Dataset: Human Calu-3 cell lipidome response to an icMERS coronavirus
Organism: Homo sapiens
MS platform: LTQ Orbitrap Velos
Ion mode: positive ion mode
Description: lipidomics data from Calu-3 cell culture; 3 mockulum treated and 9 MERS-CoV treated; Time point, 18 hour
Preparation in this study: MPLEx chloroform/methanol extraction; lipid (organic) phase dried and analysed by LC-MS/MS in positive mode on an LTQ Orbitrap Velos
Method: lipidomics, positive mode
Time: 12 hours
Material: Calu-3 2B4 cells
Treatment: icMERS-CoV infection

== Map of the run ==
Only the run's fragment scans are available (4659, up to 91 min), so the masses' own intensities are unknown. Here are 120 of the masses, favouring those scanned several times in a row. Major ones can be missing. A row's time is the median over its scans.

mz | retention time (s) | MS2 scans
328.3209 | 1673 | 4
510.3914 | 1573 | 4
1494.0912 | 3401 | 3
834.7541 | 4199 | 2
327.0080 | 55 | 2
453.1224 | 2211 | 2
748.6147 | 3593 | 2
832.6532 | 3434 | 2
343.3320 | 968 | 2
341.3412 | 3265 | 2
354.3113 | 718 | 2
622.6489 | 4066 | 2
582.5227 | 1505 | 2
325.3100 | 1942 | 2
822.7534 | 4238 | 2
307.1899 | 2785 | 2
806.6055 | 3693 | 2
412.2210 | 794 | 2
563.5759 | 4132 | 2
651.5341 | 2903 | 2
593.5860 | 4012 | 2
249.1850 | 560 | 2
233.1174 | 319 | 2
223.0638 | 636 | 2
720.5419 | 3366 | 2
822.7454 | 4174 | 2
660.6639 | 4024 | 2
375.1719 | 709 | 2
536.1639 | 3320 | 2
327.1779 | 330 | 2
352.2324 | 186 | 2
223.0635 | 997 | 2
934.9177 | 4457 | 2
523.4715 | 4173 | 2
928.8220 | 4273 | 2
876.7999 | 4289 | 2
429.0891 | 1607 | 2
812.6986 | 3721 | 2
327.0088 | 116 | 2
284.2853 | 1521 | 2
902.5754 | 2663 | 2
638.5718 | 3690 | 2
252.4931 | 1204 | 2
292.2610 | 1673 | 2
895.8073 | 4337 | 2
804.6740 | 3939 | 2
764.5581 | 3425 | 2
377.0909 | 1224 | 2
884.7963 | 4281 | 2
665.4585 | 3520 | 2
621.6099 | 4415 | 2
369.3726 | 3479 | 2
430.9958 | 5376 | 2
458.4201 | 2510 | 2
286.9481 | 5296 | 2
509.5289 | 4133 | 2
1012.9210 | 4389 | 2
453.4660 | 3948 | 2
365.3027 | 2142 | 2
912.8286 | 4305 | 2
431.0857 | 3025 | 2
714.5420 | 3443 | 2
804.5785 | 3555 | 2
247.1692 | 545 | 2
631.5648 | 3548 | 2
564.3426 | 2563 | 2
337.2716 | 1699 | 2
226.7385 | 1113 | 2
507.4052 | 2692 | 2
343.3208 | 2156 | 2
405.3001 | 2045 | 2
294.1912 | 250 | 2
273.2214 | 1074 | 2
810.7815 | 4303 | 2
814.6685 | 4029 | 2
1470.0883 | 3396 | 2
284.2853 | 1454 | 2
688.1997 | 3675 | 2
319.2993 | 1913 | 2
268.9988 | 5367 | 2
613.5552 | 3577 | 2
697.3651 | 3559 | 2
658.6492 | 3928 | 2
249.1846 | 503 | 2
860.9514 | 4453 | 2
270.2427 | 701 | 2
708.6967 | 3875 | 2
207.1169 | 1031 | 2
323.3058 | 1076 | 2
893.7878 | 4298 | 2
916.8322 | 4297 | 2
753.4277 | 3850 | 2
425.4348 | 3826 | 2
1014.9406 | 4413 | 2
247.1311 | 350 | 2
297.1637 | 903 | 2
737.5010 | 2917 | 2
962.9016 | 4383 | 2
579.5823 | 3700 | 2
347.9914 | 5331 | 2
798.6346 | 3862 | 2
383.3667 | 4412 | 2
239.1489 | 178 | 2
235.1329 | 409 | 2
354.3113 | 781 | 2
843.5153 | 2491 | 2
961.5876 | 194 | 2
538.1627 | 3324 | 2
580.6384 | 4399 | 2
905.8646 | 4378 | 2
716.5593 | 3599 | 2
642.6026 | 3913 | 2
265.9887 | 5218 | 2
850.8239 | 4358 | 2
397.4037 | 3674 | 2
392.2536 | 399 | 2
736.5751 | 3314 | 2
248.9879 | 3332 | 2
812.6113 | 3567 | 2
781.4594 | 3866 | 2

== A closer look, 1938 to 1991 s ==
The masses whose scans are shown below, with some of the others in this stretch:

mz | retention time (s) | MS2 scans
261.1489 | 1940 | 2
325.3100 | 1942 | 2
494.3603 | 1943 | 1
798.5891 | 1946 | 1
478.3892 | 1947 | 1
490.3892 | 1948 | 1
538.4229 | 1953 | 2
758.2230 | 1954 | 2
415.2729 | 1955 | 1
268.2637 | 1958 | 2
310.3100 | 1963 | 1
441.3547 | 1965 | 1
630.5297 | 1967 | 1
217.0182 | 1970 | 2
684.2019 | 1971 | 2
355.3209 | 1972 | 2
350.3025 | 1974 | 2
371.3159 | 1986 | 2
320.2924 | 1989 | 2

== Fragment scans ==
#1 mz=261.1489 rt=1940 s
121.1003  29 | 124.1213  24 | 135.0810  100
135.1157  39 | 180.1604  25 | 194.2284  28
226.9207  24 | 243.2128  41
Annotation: Ion formula probably C16H21O3+. This scan alone may not settle the call.

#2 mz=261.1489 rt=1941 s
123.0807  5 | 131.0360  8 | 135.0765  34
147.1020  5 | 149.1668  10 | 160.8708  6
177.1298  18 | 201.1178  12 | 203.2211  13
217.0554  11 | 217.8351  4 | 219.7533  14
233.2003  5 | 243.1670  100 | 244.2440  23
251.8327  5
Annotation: Ion formula C16H21O3+; adduct and structure open. This scan alone may not settle the call. Much of the strong signal is not assigned to this ion.

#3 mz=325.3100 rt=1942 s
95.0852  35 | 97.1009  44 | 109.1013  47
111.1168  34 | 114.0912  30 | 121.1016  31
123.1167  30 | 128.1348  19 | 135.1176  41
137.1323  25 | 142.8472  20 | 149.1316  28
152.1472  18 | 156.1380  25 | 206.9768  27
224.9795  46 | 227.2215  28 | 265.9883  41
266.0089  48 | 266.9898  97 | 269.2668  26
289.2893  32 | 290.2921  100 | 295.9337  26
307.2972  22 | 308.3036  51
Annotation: C21H41O2+; most likely C21H40O2 as [M+H]+. No structure assigned.

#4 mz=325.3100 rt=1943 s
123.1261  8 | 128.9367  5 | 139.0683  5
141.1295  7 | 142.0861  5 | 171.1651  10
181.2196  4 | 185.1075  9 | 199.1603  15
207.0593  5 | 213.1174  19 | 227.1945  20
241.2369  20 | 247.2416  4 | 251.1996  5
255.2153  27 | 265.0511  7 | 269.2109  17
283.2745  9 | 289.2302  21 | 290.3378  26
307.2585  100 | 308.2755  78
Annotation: Ion formula C21H41O2+; adduct and structure open. This scan alone may not settle the call. Much of the strong signal is not assigned to this ion.

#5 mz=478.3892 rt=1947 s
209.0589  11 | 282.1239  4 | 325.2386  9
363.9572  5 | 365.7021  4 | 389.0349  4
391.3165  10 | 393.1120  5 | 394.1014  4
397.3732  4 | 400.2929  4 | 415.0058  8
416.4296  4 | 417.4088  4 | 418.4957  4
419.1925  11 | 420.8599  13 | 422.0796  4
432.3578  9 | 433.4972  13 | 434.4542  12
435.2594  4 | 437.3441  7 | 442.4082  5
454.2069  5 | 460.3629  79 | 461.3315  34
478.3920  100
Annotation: Ion formula probably C29H52NO4+. This scan alone may not settle the call. Much of the strong signal is not assigned to this ion.

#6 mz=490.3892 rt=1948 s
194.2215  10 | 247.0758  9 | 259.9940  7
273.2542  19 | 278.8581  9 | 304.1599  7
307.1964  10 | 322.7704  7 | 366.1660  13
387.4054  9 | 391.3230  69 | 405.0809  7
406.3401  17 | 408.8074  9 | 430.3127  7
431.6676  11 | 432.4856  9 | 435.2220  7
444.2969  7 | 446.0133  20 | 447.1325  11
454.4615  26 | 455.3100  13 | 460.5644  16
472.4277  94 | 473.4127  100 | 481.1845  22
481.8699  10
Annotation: Ion formula probably C30H52NO4+.

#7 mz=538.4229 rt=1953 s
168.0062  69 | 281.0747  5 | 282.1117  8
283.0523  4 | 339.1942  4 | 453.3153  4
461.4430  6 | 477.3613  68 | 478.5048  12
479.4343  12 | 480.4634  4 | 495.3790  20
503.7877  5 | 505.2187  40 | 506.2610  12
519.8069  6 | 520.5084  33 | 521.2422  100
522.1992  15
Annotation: Ion formula C28H61NO6P+; adduct and structure open. This scan alone may not settle the call.

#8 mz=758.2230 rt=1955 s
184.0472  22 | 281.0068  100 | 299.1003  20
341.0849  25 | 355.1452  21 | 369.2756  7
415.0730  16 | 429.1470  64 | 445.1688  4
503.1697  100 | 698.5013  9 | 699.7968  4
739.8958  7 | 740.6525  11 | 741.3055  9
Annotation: Reads as siloxane background ion. This scan alone may not settle the call.

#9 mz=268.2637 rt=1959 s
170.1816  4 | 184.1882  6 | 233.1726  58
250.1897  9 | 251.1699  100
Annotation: Ion formula C17H34NO+; adduct and structure open. This scan alone may not settle the call. Much of the strong signal is not assigned to this ion.

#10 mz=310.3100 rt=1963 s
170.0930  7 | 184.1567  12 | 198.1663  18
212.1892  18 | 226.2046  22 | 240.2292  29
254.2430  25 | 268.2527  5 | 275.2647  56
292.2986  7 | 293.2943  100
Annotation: Ion formula probably C20H40NO+. This scan alone may not settle the call. Much of the strong signal is not assigned to this ion.

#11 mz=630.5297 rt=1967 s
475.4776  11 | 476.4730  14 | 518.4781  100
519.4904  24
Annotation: Reads as inorganic or metal-containing ion. This scan alone may not settle the call.

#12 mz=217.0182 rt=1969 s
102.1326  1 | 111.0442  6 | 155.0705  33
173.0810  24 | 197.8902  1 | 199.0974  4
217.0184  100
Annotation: Low-mass fragments fit 111.0442 C6H7O2+. No confident formula. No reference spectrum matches.

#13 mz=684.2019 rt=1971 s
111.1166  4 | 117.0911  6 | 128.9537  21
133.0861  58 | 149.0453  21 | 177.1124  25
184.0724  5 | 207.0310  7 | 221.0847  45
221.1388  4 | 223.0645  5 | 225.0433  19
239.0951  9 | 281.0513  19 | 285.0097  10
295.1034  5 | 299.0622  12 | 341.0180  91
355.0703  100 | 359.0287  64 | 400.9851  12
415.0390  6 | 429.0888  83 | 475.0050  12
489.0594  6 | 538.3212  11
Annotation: Low-mass fragments fit 133.0861 C6H13O3+, 117.0911 C6H13O2+. No confident formula. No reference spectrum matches.

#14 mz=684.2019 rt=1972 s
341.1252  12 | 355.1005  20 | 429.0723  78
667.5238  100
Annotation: Reads as siloxane background ion. This scan alone may not settle the call.

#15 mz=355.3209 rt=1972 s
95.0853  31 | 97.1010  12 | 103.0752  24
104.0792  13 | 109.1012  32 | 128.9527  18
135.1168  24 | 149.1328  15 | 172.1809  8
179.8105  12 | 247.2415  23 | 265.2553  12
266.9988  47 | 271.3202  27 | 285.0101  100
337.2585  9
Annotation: Ion formula probably C22H43O3+. This scan alone may not settle the call.

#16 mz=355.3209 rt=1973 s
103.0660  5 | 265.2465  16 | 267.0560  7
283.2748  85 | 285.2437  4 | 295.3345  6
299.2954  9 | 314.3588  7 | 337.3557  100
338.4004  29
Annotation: Ion formula C22H43O3+; adduct and structure open. This scan alone may not settle the call. Much of the strong signal is not assigned to this ion.

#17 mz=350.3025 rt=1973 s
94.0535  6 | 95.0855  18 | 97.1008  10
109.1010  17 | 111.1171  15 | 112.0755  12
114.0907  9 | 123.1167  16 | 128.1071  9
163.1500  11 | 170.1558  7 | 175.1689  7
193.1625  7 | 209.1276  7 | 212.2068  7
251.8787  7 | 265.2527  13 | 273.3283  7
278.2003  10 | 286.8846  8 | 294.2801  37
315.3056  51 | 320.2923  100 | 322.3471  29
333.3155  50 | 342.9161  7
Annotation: Ion formula probably C20H41NNaO2+. This ion alone may not settle the call.
Annotated peaks:
  320.2923 C19H39NNaO+ (CH2O lost)
  294.2801 C19H36NO+
  265.2527 C18H33O+
  175.1689 C10H23O2+
  128.1071 C7H14NO+
  123.1167 C9H15+
  114.0907 C6H12NO+
  112.0755 C6H10NO+
  111.1171 C8H15+
  109.1010 C8H13+
  97.1008 C7H13+
  95.0855 C7H11+

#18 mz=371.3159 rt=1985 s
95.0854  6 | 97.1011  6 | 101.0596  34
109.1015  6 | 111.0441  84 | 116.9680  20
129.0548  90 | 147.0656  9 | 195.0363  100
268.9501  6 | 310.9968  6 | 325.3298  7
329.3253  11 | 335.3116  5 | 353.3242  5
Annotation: Ion formula C22H43O4+; adduct and structure open.
Annotated peaks:
  147.0656 C6H11O4+
  129.0548 C6H9O3+
  111.0441 C6H7O2+
  109.1015 C8H13+
  101.0596 C5H9O2+
  97.1011 C7H13+
  95.0854 C7H11+

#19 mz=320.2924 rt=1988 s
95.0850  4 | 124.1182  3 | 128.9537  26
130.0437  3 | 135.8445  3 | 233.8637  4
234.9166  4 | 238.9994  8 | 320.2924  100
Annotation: Ion formula probably C19H39NNaO+. This ion alone may not settle the call.

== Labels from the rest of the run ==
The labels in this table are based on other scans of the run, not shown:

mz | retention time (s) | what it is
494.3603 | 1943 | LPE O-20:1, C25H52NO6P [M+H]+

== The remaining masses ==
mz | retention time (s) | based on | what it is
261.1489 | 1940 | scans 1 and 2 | tentatively C16H21O3+
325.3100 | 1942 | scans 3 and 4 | probably C21H40O2 [M+H]+
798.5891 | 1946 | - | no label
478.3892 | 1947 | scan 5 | tentatively C29H52NO4+ (the spectrum may be mixed)
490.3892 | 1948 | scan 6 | tentatively C30H52NO4+
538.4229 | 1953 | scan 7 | probably C28H61NO6P+
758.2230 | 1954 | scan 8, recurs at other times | probably a siloxane background ion (perhaps background, or a peak's tail)
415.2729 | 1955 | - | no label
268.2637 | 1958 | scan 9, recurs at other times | probably C17H34NO+ (the spectrum may be mixed) (perhaps background, or a peak's tail)
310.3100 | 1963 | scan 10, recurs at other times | tentatively C20H40NO+ (the spectrum may be mixed) (perhaps background, or a peak's tail)
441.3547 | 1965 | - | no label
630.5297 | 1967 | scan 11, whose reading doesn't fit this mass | no label
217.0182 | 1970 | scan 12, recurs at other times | no label (perhaps background, or a peak's tail)
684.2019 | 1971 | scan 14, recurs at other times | probably a siloxane background ion (perhaps background, or a peak's tail)
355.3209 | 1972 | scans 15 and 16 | tentatively C22H43O3+
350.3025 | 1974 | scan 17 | tentatively C20H41NNaO2+
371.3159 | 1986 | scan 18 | C22H43O4+
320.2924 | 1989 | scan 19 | tentatively C19H39NNaO+